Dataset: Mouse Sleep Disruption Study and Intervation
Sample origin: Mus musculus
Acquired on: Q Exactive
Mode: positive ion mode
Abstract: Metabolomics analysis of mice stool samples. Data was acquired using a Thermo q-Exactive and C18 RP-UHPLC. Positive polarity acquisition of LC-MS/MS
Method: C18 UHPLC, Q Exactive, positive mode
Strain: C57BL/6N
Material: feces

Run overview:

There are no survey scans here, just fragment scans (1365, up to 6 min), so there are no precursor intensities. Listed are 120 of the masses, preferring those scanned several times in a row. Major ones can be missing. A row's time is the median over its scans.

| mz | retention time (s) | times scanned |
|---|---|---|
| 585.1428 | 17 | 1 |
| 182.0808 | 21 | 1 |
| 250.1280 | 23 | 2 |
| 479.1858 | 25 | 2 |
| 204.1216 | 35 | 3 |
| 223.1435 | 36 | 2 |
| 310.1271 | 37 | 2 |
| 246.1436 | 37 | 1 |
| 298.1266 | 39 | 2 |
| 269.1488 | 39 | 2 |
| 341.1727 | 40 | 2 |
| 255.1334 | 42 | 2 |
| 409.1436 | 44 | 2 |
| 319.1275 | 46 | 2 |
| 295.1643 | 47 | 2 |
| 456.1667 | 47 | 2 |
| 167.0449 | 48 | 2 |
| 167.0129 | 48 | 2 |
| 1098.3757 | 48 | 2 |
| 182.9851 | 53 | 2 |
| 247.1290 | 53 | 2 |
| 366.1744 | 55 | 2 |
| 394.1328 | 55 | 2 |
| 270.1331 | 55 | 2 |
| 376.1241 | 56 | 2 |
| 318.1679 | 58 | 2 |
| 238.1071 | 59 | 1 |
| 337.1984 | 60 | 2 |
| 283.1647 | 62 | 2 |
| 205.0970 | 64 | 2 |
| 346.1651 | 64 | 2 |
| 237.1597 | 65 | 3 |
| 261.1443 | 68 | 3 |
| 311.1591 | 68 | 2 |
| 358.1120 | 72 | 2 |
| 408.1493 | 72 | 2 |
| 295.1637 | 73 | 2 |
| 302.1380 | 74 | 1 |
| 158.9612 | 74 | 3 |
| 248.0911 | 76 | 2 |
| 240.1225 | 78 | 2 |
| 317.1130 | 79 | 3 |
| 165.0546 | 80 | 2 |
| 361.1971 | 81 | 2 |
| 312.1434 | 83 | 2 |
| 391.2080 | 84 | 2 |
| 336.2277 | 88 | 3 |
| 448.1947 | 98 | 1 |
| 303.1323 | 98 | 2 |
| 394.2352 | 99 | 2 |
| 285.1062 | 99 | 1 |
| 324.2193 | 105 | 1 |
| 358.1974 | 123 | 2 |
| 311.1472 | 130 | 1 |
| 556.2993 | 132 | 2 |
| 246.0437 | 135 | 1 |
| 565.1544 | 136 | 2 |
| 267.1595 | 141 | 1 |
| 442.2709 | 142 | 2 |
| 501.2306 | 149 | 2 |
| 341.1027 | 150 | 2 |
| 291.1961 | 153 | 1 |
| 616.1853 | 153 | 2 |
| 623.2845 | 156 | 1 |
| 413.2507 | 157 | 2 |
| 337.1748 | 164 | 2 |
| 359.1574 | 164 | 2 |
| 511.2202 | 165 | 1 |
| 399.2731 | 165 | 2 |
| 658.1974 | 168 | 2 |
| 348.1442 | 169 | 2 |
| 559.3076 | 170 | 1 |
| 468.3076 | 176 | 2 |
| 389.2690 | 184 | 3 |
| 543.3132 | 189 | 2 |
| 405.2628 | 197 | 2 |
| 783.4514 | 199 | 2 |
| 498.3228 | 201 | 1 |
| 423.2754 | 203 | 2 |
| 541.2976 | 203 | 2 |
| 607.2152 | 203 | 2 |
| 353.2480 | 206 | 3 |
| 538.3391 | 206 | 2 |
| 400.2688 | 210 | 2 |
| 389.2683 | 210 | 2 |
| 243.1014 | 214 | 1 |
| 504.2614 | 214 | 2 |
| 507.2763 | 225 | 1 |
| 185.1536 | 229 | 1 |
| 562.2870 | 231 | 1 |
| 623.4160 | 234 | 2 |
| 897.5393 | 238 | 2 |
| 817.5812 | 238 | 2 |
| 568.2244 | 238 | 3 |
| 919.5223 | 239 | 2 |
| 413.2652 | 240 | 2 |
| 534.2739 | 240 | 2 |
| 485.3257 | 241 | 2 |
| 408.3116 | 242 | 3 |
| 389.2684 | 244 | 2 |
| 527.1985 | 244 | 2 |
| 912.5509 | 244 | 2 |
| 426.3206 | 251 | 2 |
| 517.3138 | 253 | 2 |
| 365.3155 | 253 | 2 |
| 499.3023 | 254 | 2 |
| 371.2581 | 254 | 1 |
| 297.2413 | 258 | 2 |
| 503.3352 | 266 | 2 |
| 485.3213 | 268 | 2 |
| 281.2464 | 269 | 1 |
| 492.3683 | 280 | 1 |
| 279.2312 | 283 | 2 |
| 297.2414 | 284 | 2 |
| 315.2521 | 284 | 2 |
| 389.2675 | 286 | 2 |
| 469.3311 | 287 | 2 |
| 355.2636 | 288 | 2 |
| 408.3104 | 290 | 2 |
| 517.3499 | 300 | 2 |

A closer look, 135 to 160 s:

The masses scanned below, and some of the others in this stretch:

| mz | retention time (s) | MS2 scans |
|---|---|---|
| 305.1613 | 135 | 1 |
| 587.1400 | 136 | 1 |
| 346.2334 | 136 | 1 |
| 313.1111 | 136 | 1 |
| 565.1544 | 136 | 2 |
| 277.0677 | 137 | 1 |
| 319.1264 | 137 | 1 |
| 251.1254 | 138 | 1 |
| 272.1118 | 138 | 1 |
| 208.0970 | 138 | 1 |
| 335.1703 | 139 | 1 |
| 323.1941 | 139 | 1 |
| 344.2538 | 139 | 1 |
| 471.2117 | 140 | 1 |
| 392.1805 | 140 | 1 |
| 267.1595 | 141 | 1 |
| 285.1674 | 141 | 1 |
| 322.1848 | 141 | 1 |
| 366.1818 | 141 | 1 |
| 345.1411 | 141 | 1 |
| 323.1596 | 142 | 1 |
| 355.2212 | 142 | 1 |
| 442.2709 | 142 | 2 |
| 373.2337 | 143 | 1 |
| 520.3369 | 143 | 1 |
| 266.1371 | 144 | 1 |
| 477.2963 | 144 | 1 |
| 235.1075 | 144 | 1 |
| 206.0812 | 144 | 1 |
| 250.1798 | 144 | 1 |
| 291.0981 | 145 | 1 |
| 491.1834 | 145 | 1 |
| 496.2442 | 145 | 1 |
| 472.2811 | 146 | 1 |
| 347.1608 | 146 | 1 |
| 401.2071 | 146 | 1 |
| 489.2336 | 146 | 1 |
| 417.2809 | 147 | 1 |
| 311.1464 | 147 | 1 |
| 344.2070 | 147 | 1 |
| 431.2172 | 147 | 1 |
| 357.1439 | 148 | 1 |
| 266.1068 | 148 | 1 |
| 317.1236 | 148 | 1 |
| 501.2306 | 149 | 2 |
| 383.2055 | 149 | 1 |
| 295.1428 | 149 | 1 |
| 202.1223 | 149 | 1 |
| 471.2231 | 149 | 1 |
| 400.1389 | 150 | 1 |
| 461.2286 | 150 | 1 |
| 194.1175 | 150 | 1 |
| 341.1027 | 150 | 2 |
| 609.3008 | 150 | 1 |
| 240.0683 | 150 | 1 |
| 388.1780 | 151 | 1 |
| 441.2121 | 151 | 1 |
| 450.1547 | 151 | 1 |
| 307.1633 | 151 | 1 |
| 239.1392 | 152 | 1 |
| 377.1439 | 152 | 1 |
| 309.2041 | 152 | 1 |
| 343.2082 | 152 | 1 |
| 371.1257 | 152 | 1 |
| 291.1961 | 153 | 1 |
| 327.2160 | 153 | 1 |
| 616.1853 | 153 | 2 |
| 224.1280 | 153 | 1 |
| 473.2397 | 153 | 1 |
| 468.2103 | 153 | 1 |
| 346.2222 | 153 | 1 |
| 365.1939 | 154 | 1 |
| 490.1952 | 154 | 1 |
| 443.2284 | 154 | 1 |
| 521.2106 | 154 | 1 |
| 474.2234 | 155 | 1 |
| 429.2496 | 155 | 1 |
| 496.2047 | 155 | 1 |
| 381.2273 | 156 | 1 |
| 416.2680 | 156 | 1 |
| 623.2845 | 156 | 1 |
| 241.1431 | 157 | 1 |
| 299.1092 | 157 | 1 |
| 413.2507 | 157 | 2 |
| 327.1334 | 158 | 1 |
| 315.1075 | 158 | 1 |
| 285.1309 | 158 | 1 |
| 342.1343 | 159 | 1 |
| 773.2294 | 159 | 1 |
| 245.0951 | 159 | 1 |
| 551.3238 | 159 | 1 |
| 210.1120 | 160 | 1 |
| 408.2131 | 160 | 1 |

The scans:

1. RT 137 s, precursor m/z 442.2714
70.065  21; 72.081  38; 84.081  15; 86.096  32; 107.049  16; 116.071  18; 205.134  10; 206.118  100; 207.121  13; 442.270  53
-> Ion C25H36N3O4+, likely [M+H]+ of C25H35N3O4; structure open. Confidence 0.84. Class: Phenols.
Peak formulas, by exact mass:
- 442.270 C25H36N3O4+ precursor
- 206.118 C12H16NO2+
- 205.134 C12H17N2O+
- 116.071 C5H10NO2+
- 107.049 C7H7O+
- 86.096 C5H12N+
- 84.081 C5H10N+
- 72.081 C4H10N+
- 70.065 C4H8N+
Ranked candidates for C25H35N3O4 [M+H]+:
- NCCCCN(CCCNC(=O)CCc1ccc(O)cc1)C(=O)CCc1ccc(O)cc1 (in silico), p=0.09
- O=C(CCc1ccc(O)cc1)NCCCCNCCCNC(=O)CCc1ccc(O)cc1 (in silico), p=0.05
- something else, p=0.86

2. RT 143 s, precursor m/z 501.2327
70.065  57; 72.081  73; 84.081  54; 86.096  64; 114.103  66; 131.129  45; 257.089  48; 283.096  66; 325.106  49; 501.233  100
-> By mass alone: 131.129 C5H15N4+, 86.096 C5H12N+, 84.081 C5H10N+, 72.081 C4H10N+, 70.065 C4H8N+. Possible markers: 86.096 (leucine or isoleucine immonium), 84.081 (lysine or pipecolate immonium), 70.065 (proline immonium). No formula scored well. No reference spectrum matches.

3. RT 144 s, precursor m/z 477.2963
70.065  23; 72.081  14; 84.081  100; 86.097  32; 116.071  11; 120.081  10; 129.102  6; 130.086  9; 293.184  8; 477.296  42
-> Tentative formulas, best first: C26H41N2O6+, score 0.80. Top candidate: [M+H]+ of C26H40N2O6. Under C26H41N2O6+: peaks explained: 293.184 C16H25N2O3+, 130.086 C6H12NO2+, 129.102 C6H13N2O+, 120.081 C8H10N+, 116.071 C5H10NO2+, 86.097 C5H12N+, 84.081 C5H10N+, 72.081 C4H10N+, 70.065 C4H8N+. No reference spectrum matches.

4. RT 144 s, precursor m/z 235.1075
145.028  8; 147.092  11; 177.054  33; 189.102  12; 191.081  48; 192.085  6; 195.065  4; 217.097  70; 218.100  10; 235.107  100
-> Tentatively 4-(2-hydroxyethyl)-6,7-dimethyl-1H-quinoxaline-2,3-dione, Cc1cc2[nH]c(=O)c(=O)n(CCO)c2cc1C (C12H14N2O3, [M+H]+). Confidence 0.60.
Peak formulas, by exact mass:
- 235.107 C12H15N2O3+ precursor
- 217.097 C12H13N2O2+ (loss of H2O)
- 191.081 C10H11N2O2+ (loss of C2H4O)
- 189.102 C11H13N2O+ (loss of CH2O2)
- 177.054 C10H9O3+ (loss of C2H6N2)
- 147.092 C9H11N2+ (loss of C3H4O3)
- 145.028 C9H5O2+ (loss of C3H10N2O)
Ranked candidates for C12H14N2O3 [M+H]+:
- 4-(2-hydroxyethyl)-6,7-dimethyl-1H-quinoxaline-2,3-dione, Cc1cc2[nH]c(=O)c(=O)n(CCO)c2cc1C, p=0.60
- 6-methyl-4-morpholin-4-yl-1H-furo[3,4-c]pyridin-3-one, Cc1cc2c(c(N3CCOCC3)n1)C(=O)OC2, p=0.06
- something else, p=0.34

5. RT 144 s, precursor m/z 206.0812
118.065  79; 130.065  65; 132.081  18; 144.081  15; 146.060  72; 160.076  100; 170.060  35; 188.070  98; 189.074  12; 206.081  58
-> Putatively Indolelactic acid (C11H11NO3, [M+H]+): O=C(O)C(O)Cc1c[nH]c2ccccc12 No standard was run, so an isomer is possible. (Organoheterocyclic compounds > Indoles and derivatives).
Peak formulas, by exact mass:
- 206.081 C11H12NO3+ precursor
- 188.070 C11H10NO2+ (loss of H2O)
- 170.060 C11H8NO+ (loss of 2 H2O)
- 160.076 C10H10NO+ (loss of CH2O2)
- 146.060 C9H8NO+ (loss of C2H4O2)
- 144.081 C10H10N+ (loss of CH2O3)
- 132.081 C9H10N+ from *Cc1c[nH]c2ccccc12
- 130.065 C9H8N+ indolylmethyl (quinolinium)
- 118.065 C8H8N+ from *c1c[nH]c2ccccc12

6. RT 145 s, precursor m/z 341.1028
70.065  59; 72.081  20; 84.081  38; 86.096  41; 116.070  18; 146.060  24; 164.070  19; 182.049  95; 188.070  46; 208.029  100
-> By mass alone: 116.070 C5H10NO2+, 86.096 C5H12N+, 84.081 C5H10N+, 72.081 C4H10N+, 70.065 C4H8N+. Possible markers: 86.096 (leucine or isoleucine immonium), 84.081 (lysine or pipecolate immonium), 70.065 (proline immonium). No formula scored well. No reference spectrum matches.

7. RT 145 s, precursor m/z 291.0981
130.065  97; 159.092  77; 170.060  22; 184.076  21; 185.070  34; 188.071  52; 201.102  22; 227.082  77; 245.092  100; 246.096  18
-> Tentatively Malonyltryptophan, O=C(O)CC(=O)NC(Cc1c[nH]c2ccccc12)C(=O)O (C14H14N2O5, [M+H]+). Confidence 0.59. Class: Carboxylic acids and derivatives.
Peak formulas, by exact mass:
- 245.092 C13H13N2O3+ (loss of CH2O2)
- 227.082 C13H11N2O2+ (loss of CH2O2 + H2O)
- 201.102 C12H13N2O+ (loss of C2H2O4)
- 188.071 C11H10NO2+ (loss of C3H5NO3)
- 185.070 C11H9N2O+ (loss of C3H6O4)
- 184.076 C12H10NO+ (loss of C2H5NO4)
- 170.060 C11H8NO+ (loss of C3H7NO4)
- 159.092 C10H11N2+ (loss of C4H4O5)
- 130.065 C9H8N+ (loss of C5H7NO5)
Ranked candidates for C14H14N2O5 [M+H]+:
- Malonyltryptophan, O=C(O)CC(=O)NC(Cc1c[nH]c2ccccc12)C(=O)O, p=0.59
- something else, p=0.41

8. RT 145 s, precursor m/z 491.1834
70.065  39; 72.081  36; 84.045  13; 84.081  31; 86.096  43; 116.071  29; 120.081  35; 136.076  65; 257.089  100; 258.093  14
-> By mass alone: 120.081 C8H10N+, 116.071 C5H10NO2+, 86.096 C5H12N+, 84.081 C5H10N+, 84.045 C4H6NO+, 72.081 C4H10N+, 70.065 C4H8N+. Possible markers: 120.081 (phenylalanine immonium), 86.096 (leucine or isoleucine immonium), 84.081 (lysine or pipecolate immonium). Tentative formulas, best first: C18H32N2NaO12+, score 0.18. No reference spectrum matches.

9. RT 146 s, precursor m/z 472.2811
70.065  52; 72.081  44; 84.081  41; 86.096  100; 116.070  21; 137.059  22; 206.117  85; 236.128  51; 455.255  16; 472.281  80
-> Losses from the precursor: NH3 to 455.255. By mass alone: 116.070 C5H10NO2+, 86.096 C5H12N+, 84.081 C5H10N+, 72.081 C4H10N+, 70.065 C4H8N+. Possible markers: 86.096 (leucine or isoleucine immonium), 84.081 (lysine or pipecolate immonium), 70.065 (proline immonium). Tentative formulas, best first: C26H38N3O5+, score 0.48; C23H42N3O5S+, score 0.15. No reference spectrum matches.

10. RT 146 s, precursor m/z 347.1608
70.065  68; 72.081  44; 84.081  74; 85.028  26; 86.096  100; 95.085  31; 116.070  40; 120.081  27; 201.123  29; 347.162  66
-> Tentative composition C18H23N2O5+. This spectrum alone may not be enough to confirm it. Confidence 0.57.
Peak formulas, by exact mass:
- 347.162 C18H23N2O5+ precursor
- 201.123 C9H17N2O3+ (loss of C9H6O2)
- 120.081 C8H10N+
- 116.070 C5H10NO2+
- 95.085 C7H11+
- 86.096 C5H12N+
- 85.028 C4H5O2+
- 84.081 C5H10N+
- 72.081 C4H10N+
- 70.065 C4H8N+

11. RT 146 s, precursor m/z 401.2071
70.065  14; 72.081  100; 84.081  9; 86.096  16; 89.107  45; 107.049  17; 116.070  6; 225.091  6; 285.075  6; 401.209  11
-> Tentative composition C22H29N2O5+. May be an in-source fragment. Confidence 0.87.
Peak formulas, by exact mass:
- 401.209 C22H29N2O5+ precursor
- 285.075 C16H13O5+ (loss of C6H16N2)
- 225.091 C15H13O2+ (loss of C7H16N2O3)
- 116.070 C5H10NO2+
- 107.049 C7H7O+
- 89.107 C4H13N2+
- 86.096 C5H12N+
- 84.081 C5H10N+
- 72.081 C4H10N+
- 70.065 C4H8N+

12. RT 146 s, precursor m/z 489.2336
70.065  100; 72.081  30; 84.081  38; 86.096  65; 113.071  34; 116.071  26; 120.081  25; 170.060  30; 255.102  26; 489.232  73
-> By mass alone: 120.081 C8H10N+, 116.071 C5H10NO2+, 113.071 C5H9N2O+, 86.096 C5H12N+, 84.081 C5H10N+, 72.081 C4H10N+, 70.065 C4H8N+. Possible markers: 120.081 (phenylalanine immonium), 86.096 (leucine or isoleucine immonium), 84.081 (lysine or pipecolate immonium). Tentative formulas, best first: C24H33N4O7+, score 0.25. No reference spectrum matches.

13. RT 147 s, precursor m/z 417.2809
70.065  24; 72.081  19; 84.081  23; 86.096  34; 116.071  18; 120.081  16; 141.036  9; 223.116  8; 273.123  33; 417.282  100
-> By mass alone: 120.081 C8H10N+, 116.071 C5H10NO2+, 86.096 C5H12N+, 84.081 C5H10N+, 72.081 C4H10N+, 70.065 C4H8N+. Possible markers: 120.081 (phenylalanine immonium), 86.096 (leucine or isoleucine immonium), 84.081 (lysine or pipecolate immonium). No formula scored well. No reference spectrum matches.

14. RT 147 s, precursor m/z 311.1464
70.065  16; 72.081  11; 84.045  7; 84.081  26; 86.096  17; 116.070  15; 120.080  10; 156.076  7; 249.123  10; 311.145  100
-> Tentative formulas, best first: C12H19N6O4+, score 0.55. Top candidate: [M+H]+ of C12H18N6O4. Under C12H19N6O4+: peaks explained: 156.076 C6H10N3O2+, 120.080 C8H10N+, 116.070 C5H10NO2+, 86.096 C5H12N+, 84.081 C5H10N+, 84.045 C4H6NO+, 72.081 C4H10N+, 70.065 C4H8N+. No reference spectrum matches.

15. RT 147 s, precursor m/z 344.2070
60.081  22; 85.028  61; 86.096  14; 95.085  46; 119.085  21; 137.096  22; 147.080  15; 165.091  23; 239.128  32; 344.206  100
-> acylcarnitine; CAR 10:2;O2; C17H29NO6; [M+H]+. Only the carbons, unsaturation and extra oxygens of the chain are known.
Peak formulas, by exact mass:
- 344.206 C17H30NO6+ precursor
- 239.128 C13H19O4+ (loss of C4H11NO2)
- 165.091 C10H13O2+ (loss of C7H17NO4)
- 147.080 C10H11O+
- 137.096 C9H13O+
- 119.085 C9H11+
- 95.085 C7H11+
- 86.096 C5H12N+
- 85.028 C4H5O2+
- 60.081 C3H10N+

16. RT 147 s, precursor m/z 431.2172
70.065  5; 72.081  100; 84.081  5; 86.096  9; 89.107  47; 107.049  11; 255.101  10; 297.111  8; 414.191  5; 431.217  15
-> Ion C23H31N2O6+, likely [M+H]+ of C23H30N2O6; structure open. Confidence 0.87. Class: Stilbenes.
Peak formulas, by exact mass:
- 431.217 C23H31N2O6+ precursor
- 414.191 C23H28NO6+ (loss of NH3)
- 297.111 C18H17O4+ (loss of C5H14N2O2)
- 255.101 C16H15O3+ (loss of C7H16N2O3)
- 107.049 C7H7O+
- 89.107 C4H13N2+
- 86.096 C5H12N+
- 84.081 C5H10N+
- 72.081 C4H10N+
- 70.065 C4H8N+

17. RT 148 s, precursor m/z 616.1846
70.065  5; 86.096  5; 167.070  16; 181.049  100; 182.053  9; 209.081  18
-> Ion C26H34NO16+, likely [M+NH4]+ of C26H30O16; structure open. Confidence 0.92.
Peak formulas, by exact mass:
- 209.081 C11H13O4+
- 181.049 C9H9O4+
- 167.070 C9H11O3+

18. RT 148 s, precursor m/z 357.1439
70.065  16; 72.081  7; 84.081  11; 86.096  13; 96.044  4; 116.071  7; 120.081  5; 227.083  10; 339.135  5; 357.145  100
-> Tentative formulas, best first: C19H21N2O5+, score 0.90. Top candidate: [M+H]+ of C19H20N2O5. Under C19H21N2O5+: assigned ions: 339.135 C19H19N2O4+, 227.083 C13H11N2O2+, 120.081 C8H10N+, 116.071 C5H10NO2+, 96.044 C5H6NO+, 86.096 C5H12N+, 84.081 C5H10N+, 72.081 C4H10N+, 70.065 C4H8N+. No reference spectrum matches.

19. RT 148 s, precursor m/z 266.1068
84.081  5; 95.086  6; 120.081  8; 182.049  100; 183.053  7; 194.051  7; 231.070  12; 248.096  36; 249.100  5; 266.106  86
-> Likely CSc1nc(NCC=C(C)CO)c2[nH]cnc2n1 (C11H15N5OS, [M+H]+). Confidence 0.77. Class: Imidazopyrimidines.
Peak formulas, by exact mass:
- 266.106 C11H16N5OS+ precursor
- 248.096 C11H14N5S+ (loss of H2O)
- 231.070 C11H11N4S+ (loss of H2O + NH3)
- 182.049 C6H8N5S+ from *Nc1nc(SC)nc2nc[nH]c12
- 120.081 C8H10N+ (loss of C3H6N4OS)
- 95.086 C7H11+ (loss of C4H5N5OS)
- 84.081 C5H10N+ (loss of C6H6N4OS)
Ranked candidates for C11H15N5OS [M+H]+:
- CSc1nc(NCC=C(C)CO)c2[nH]cnc2n1, p=0.77
- something else, p=0.23

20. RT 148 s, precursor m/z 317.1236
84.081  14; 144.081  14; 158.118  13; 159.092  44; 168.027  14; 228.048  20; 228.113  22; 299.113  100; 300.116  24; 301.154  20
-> Ion C15H17N4O4+, likely [M+H]+ of C15H16N4O4; structure open. This scan alone may not settle the call. Confidence 0.77.
Peak formulas, by exact mass:
- 299.113 C15H15N4O3+ (loss of H2O)
- 228.113 C13H14N3O+ (loss of C2H3NO3)
- 159.092 C10H11N2+ (loss of C5H6N2O4)
- 144.081 C10H10N+ (loss of C5H7N3O4)
- 84.081 C5H10N+

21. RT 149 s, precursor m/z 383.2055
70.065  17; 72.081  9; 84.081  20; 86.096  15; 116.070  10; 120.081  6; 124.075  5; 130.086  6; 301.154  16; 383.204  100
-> By mass alone: 120.081 C8H10N+, 116.070 C5H10NO2+, 86.096 C5H12N+, 84.081 C5H10N+, 72.081 C4H10N+, 70.065 C4H8N+. Possible markers: 120.081 (phenylalanine immonium), 86.096 (leucine or isoleucine immonium), 84.081 (lysine or pipecolate immonium). No formula scored well. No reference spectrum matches.

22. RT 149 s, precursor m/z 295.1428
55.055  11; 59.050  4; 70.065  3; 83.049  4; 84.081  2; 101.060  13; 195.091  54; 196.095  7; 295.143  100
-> Tentatively 5-(2-phenylbenzimidazol-1-yl)pentanoic acid, O=C(O)CCCCn1c(-c2ccccc2)nc2ccccc21 (C18H18N2O2, [M+H]+). Confidence 0.61.
Peak formulas, by exact mass:
- 295.143 C18H19N2O2+ precursor
- 195.091 C13H11N2+ (loss of C5H8O2)
- 101.060 C5H9O2+ (loss of C13H10N2)
- 84.081 C5H10N+
- 83.049 C5H7O+
- 70.065 C4H8N+
- 59.050 C3H7O+
- 55.055 C4H7+
Ranked candidates for C18H18N2O2 [M+H]+:
- 5-(2-phenylbenzimidazol-1-yl)pentanoic acid, O=C(O)CCCCn1c(-c2ccccc2)nc2ccccc21, p=0.61
- 5-(acridin-9-ylamino)pentanoic acid, O=C(O)CCCCNc1c2ccccc2nc2ccccc12, p=0.03
- something else, p=0.36

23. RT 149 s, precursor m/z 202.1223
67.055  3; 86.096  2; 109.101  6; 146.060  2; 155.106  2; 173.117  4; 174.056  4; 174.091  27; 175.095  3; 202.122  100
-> Composition C13H16NO+; not identified further. Confidence 0.92.
Peak formulas, by exact mass:
- 202.122 C13H16NO+ precursor
- 174.091 C11H12NO+ (loss of C2H4)
- 146.060 C9H8NO+ (loss of C4H8)
- 109.101 C8H13+ (loss of C5H3NO)
- 86.096 C5H12N+ (loss of C8H4O)
- 67.055 C5H7+ (loss of C8H9NO)

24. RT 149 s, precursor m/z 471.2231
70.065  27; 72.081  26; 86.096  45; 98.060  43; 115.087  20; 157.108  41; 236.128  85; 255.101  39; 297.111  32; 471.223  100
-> By mass alone: 115.087 C5H11N2O+, 86.096 C5H12N+, 72.081 C4H10N+, 70.065 C4H8N+. Possible markers: 86.096 (leucine or isoleucine immonium), 70.065 (proline immonium). Tentative formulas, best first: C24H31N4O6+, score 0.08. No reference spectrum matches.

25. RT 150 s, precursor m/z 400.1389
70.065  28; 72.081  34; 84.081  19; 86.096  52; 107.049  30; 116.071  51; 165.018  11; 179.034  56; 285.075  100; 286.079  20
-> Ion C21H22NO7+, likely [M+H]+ of C21H21NO7; structure open. Confidence 0.95.
Peak formulas, by exact mass:
- 285.075 C16H13O5+ (loss of C5H9NO2)
- 179.034 C9H7O4+
- 165.018 C8H5O4+
- 116.071 C5H10NO2+
- 107.049 C7H7O+
- 86.096 C5H12N+
- 84.081 C5H10N+
- 72.081 C4H10N+
- 70.065 C4H8N+

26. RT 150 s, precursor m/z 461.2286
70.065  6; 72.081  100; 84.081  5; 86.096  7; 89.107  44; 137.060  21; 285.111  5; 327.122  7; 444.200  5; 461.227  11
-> Tentative composition C24H33N2O7+. This ion alone may not settle the call. Confidence 0.59.
Peak formulas, by exact mass:
- 461.227 C24H33N2O7+ precursor
- 444.200 C24H30NO7+ (loss of NH3)
- 327.122 C19H19O5+ (loss of C5H14N2O2)
- 285.111 C17H17O4+ (loss of C7H16N2O3)
- 137.060 C8H9O2+
- 89.107 C4H13N2+
- 86.096 C5H12N+
- 84.081 C5H10N+
- 72.081 C4H10N+
- 70.065 C4H8N+

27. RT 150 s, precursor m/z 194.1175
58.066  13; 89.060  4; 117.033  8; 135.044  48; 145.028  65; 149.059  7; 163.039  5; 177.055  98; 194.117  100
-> Tentative composition C11H16NO2+. Some main peaks are unassigned, so the spectrum may be mixed.

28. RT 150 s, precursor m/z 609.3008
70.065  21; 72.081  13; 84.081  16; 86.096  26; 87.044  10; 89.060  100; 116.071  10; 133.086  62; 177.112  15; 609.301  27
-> By mass alone: 116.071 C5H10NO2+, 89.060 C4H9O2+, 87.044 C4H7O2+, 86.096 C5H12N+, 84.081 C5H10N+, 72.081 C4H10N+, 70.065 C4H8N+. Possible markers: 89.060 (polyethylene glycol unit), 86.096 (leucine or isoleucine immonium), 84.081 (lysine or pipecolate immonium). No formula scored well. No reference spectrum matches.

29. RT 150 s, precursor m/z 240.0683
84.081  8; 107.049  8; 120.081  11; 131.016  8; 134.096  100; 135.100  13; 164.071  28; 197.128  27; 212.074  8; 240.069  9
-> Tentative composition C11H14NO3S+. Confidence 0.79.
Peak formulas, by exact mass:
- 240.069 C11H14NO3S+ precursor
- 212.074 C10H14NO2S+ (loss of CO)
- 164.071 C9H10NO2+ (loss of C2H4OS)
- 134.096 C9H12N+ (loss of C2H2O3S)
- 131.016 C5H7O2S+ (loss of C6H7NO)
- 120.081 C8H10N+ (loss of C3H4O3S)
- 107.049 C7H7O+ (loss of C4H7NO2S)
- 84.081 C5H10N+ (loss of C6H4O3S)
Ranked candidates for C11H13NO3S [M+H]+:
- CSCCC1C(=O)OCc2ccc(C=O)n21, p=0.06
- 2-(N-formylanilino)-3-methylsulfanylpropanoic acid, CSCC(C(=O)O)N(C=O)c1ccccc1, p=0.06
- something else, p=0.88

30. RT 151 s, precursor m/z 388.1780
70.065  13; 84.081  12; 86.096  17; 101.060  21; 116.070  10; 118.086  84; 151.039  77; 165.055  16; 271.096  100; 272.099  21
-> By mass alone: 118.086 C5H12NO2+, 116.070 C5H10NO2+, 86.096 C5H12N+, 84.081 C5H10N+, 70.065 C4H8N+. Possible markers: 86.096 (leucine or isoleucine immonium). No formula scored well. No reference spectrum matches.

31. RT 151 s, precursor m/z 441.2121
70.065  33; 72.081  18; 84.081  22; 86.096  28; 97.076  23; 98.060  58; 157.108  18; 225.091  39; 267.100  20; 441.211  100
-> Ion C23H29N4O5+, likely [M+H]+ of C23H28N4O5; structure open. Confidence 0.75.
Peak formulas, by exact mass:
- 441.211 C23H29N4O5+ precursor
- 225.091 C15H13O2+
- 157.108 C6H13N4O+
- 98.060 C5H8NO+
- 97.076 C5H9N2+
- 86.096 C5H12N+
- 84.081 C5H10N+
- 72.081 C4H10N+
- 70.065 C4H8N+
Ranked candidates for C23H28N4O5 [M+H]+:
- N=C(N)NCCCCNC(=O)C1c2cc(CCC(=O)O)ccc2OC1c1ccc(O)cc1 (in silico), p=0.13
- N=C(N)NCCCCNC(=O)C1C(c2ccc(O)cc2)C(C(=O)O)C1c1ccc(O)cc1 (in silico), p=0.03
- something else, p=0.84

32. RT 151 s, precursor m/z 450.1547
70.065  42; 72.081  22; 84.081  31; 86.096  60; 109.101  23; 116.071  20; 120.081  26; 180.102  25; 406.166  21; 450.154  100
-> Losses from the precursor: CO2 to 406.166. By mass alone: 120.081 C8H10N+, 116.071 C5H10NO2+, 109.101 C8H13+, 86.096 C5H12N+, 84.081 C5H10N+, 72.081 C4H10N+, 70.065 C4H8N+. Possible markers: 120.081 (phenylalanine immonium), 86.096 (leucine or isoleucine immonium), 84.081 (lysine or pipecolate immonium). Tentative formulas, best first: C17H28N3O9S+, score 0.33. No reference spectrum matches.

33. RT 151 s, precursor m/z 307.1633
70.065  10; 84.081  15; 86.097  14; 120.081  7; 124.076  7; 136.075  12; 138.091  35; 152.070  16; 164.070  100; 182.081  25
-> Tentative composition C16H23N2O4+. Confidence 0.72.
Peak formulas, by exact mass:
- 182.081 C9H12NO3+ (loss of C7H11NO)
- 164.070 C9H10NO2+ (loss of C7H13NO2)
- 152.070 C8H10NO2+ (loss of C8H13NO2)
- 138.091 C8H12NO+ (loss of C8H11NO3)
- 136.075 C8H10NO+ (loss of C8H13NO3)
- 124.076 C7H10NO+ (loss of C9H13NO3)
- 120.081 C8H10N+ (loss of C8H13NO4)
- 86.097 C5H12N+
- 84.081 C5H10N+
- 70.065 C4H8N+

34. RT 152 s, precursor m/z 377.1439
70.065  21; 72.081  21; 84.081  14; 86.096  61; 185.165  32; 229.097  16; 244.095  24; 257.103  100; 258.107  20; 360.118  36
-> Tentatively Riboflavin, Cc1cc2nc3c(=O)[nH]c(=O)nc-3n(CC(O)C(O)C(O)CO)c2cc1C (C17H20N4O6, [M+H]+). Confidence 0.70. Class: Pteridines and derivatives.
Peak formulas, by exact mass:
- 360.118 C17H18N3O6+ (loss of NH3)
- 229.097 C13H13N2O2+ (loss of C4H8N2O4)
- 86.096 C5H12N+
- 84.081 C5H10N+
- 72.081 C4H10N+
- 70.065 C4H8N+
Ranked candidates for C17H20N4O6 [M+H]+:
- Riboflavin, Cc1cc2nc3c(=O)[nH]c(=O)nc-3n(CC(O)C(O)C(O)CO)c2cc1C, p=0.70
- Cc1cc(CC(O)C(O)C(O)CO)c2nc3[nH]c(=O)[nH]c(=O)c3nc2c1C, p=0.04
- something else, p=0.26

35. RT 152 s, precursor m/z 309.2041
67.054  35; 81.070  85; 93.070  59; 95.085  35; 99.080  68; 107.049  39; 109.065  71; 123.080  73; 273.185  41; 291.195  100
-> Losses from the precursor: H2O to 291.195. By mass alone: 95.085 C7H11+, 93.070 C7H9+, 81.070 C6H9+, 67.054 C5H7+. No formula scored well. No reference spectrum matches.

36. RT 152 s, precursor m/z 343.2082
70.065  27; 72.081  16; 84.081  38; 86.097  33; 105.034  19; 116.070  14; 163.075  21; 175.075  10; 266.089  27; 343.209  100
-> Tentative composition C13H31N2O8+. This spectrum alone may not be enough to confirm it. Confidence 0.55.
Peak formulas, by exact mass:
- 343.209 C13H31N2O8+ precursor
- 175.075 C11H11O2+
- 163.075 C10H11O2+
- 116.070 C5H10NO2+
- 105.034 C7H5O+
- 86.097 C5H12N+
- 84.081 C5H10N+
- 72.081 C4H10N+
- 70.065 C4H8N+
Ranked candidates for C13H27NO8 [M+NH4]+:
- NC(=O)OCCOCCOCCOCCOCCOCCO, p=0.32
- something else, p=0.68

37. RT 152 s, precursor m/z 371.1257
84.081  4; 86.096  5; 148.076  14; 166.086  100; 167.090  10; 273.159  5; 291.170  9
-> By mass alone: 86.096 C5H12N+. Tentative formulas, best first: C16H23N2O6S+, score 0.25. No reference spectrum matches.

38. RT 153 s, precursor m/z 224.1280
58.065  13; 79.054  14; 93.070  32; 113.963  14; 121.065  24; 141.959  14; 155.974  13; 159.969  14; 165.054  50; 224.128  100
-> Composition C12H18NO3+; not identified further. Confidence 1.00.
Peak formulas, by exact mass:
- 224.128 C12H18NO3+ precursor
- 165.054 C9H9O3+ (loss of C3H9N)
- 121.065 C8H9O+ (loss of C4H9NO2)
- 93.070 C7H9+ (loss of C5H9NO3)
- 79.054 C6H7+ (loss of C6H11NO3)
- 58.065 C3H8N+ (loss of C9H10O3)

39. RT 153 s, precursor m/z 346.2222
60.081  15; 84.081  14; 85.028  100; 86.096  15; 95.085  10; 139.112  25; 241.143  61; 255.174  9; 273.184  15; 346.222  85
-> CAR 10:1;O2, C17H31NO6, [M+H]+; acylcarnitine by its class-specific fragments. Only the carbons, unsaturation and extra oxygens of the chain are known.
Peak formulas, by exact mass:
- 346.222 C17H32NO6+ precursor
- 241.143 C13H21O4+ (loss of C4H11NO2)
- 139.112 C9H15O+
- 95.085 C7H11+
- 86.096 C5H12N+
- 85.028 C4H5O2+
- 84.081 C5H10N+
- 60.081 C3H10N+

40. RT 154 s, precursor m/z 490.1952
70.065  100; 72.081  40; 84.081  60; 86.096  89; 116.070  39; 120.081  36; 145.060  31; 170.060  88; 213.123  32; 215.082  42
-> By mass alone: 145.060 C5H9N2O3+, 120.081 C8H10N+, 116.070 C5H10NO2+, 86.096 C5H12N+, 84.081 C5H10N+, 72.081 C4H10N+, 70.065 C4H8N+. Possible markers: 120.081 (phenylalanine immonium), 86.096 (leucine or isoleucine immonium), 84.081 (lysine or pipecolate immonium). No formula scored well. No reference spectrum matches.

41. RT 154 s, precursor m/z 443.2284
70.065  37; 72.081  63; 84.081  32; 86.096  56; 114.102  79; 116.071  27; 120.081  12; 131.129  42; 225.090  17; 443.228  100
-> Ion C23H31N4O5+, likely [M+H]+ of C23H30N4O5; structure open. Confidence 0.93.
Peak formulas, by exact mass:
- 443.228 C23H31N4O5+ precursor
- 225.090 C15H13O2+
- 131.129 C5H15N4+
- 120.081 C8H10N+
- 116.071 C5H10NO2+
- 114.102 C5H12N3+
- 86.096 C5H12N+
- 84.081 C5H10N+
- 72.081 C4H10N+
- 70.065 C4H8N+

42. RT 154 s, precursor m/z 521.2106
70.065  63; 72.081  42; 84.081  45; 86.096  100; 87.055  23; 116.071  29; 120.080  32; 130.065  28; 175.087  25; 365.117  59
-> By mass alone: 130.065 C9H8N+, 120.080 C8H10N+, 116.071 C5H10NO2+, 87.055 C3H7N2O+, 86.096 C5H12N+, 84.081 C5H10N+, 72.081 C4H10N+, 70.065 C4H8N+. Possible markers: 130.065 (indole methylene), 120.080 (phenylalanine immonium), 86.096 (leucine or isoleucine immonium). No formula scored well. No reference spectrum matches.

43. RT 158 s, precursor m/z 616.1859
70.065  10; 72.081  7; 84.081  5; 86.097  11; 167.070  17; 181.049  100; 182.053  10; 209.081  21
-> Ion C26H34NO16+, likely [M+NH4]+ of C26H30O16; structure open. Confidence 0.92.
Peak formulas, by exact mass:
- 209.081 C11H13O4+
- 181.049 C9H9O4+
- 167.070 C9H11O3+

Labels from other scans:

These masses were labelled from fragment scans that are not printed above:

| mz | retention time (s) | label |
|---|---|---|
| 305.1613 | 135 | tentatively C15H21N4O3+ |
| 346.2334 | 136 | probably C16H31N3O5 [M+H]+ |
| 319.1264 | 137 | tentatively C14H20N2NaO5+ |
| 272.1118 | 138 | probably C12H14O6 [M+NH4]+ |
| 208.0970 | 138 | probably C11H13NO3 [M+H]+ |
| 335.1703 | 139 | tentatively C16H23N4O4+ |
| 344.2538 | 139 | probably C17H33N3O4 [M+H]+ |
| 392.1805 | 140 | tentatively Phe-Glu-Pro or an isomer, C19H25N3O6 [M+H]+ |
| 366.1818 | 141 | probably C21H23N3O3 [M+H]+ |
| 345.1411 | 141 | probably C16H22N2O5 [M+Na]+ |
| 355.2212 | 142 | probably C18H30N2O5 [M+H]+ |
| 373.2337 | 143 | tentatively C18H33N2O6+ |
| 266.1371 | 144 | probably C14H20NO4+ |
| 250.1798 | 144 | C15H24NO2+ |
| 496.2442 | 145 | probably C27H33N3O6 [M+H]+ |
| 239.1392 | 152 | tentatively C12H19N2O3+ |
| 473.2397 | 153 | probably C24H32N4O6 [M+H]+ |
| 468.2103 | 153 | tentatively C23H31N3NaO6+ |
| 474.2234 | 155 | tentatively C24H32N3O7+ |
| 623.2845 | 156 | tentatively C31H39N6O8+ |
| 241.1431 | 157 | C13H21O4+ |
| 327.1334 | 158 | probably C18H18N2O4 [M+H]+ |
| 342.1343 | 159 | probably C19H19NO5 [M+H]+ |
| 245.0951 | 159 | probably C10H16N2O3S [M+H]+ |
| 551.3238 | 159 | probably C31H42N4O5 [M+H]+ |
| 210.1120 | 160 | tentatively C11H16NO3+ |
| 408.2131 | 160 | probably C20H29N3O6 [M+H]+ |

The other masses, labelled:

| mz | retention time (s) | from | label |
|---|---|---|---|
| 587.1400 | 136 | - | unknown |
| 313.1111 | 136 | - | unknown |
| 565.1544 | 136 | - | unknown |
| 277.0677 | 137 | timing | probably [M+Na]+ of the molecule that gives 272.1118 (C12H14O6) |
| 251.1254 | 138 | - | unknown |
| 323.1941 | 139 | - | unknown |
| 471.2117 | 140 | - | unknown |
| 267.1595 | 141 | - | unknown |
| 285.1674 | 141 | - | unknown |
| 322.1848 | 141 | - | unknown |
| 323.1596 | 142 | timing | probably [M+H]+ of the molecule that gives 345.1411 (C16H22N2O5) |
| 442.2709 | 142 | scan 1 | probably C25H35N3O4 [M+H]+ |
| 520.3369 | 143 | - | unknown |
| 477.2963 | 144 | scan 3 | unknown |
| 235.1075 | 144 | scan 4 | tentatively 4-(2-hydroxyethyl)-6,7-dimethyl-1H-quinoxaline-2,3-dione, C12H14N2O3 [M+H]+ |
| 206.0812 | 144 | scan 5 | putatively Indolelactic acid, C11H11NO3 [M+H]+ |
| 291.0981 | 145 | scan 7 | tentatively Malonyltryptophan, C14H14N2O5 [M+H]+ |
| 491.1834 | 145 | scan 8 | unknown |
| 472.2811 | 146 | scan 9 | unknown |
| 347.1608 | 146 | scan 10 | tentatively C18H23N2O5+ |
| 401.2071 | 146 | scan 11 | tentatively C22H29N2O5+ |
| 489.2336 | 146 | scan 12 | unknown |
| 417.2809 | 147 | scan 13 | unknown |
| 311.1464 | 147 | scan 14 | unknown |
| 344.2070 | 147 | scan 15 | CAR 10:2;O2, C17H29NO6 [M+H]+ |
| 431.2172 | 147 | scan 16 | probably C23H30N2O6 [M+H]+ |
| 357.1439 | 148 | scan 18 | unknown |
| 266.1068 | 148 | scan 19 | likely CSc1nc(NCC=C(C)CO)c2[nH]cnc2n1, C11H15N5OS [M+H]+ |
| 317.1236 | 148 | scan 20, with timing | probably C15H16N4O4 [M+H]+, though it may just be [M+Na]+ of the molecule that gives 295.1428 (tentatively 5-(2-phenylbenzimidazol-1-yl)pentanoic acid) |
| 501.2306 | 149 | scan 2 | unknown |
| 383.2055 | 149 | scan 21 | unknown |
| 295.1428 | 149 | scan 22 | tentatively 5-(2-phenylbenzimidazol-1-yl)pentanoic acid, C18H18N2O2 [M+H]+ |
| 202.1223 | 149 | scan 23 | C13H16NO+ |
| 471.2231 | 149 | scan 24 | unknown |
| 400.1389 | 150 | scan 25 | probably C21H21NO7 [M+H]+ |
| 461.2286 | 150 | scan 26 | tentatively C24H33N2O7+ |
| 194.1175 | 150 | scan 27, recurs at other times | tentatively C11H16NO2+ (the spectrum may be mixed) (perhaps background, or a peak's tail) |
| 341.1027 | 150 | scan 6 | unknown |
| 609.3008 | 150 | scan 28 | unknown |
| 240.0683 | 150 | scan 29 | tentatively C11H14NO3S+ |
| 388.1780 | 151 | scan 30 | unknown |
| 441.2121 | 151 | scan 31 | probably C23H28N4O5 [M+H]+ |
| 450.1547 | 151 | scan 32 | unknown |
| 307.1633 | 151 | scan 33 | tentatively C16H23N2O4+ |
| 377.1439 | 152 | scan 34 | tentatively Riboflavin, C17H20N4O6 [M+H]+ |
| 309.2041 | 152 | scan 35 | unknown |
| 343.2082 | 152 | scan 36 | tentatively C13H31N2O8+ |
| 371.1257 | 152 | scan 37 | unknown |
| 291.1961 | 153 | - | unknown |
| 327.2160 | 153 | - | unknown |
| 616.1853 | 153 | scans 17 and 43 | probably C26H30O16 [M+NH4]+ |
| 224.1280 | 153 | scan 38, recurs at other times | C12H18NO3+ (perhaps background, or a peak's tail) |
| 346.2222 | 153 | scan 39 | CAR 10:1;O2, C17H31NO6 [M+H]+ |
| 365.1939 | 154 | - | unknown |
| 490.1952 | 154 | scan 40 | unknown |
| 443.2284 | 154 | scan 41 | probably C23H30N4O5 [M+H]+ |
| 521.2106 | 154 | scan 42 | unknown |
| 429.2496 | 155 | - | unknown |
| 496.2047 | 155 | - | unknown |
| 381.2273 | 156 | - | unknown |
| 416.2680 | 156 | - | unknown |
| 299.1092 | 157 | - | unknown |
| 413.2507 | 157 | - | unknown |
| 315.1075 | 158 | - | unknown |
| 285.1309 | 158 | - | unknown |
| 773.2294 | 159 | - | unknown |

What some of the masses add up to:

- At 138 s, 2 masses probably come from one molecule, C12H14O6: 272.1118 [M+NH4]+ and 277.0677 [M+Na]+.
- At 141 s, 2 masses probably come from one molecule, C16H22N2O5: 345.1411 [M+Na]+ and 323.1596 [M+H]+.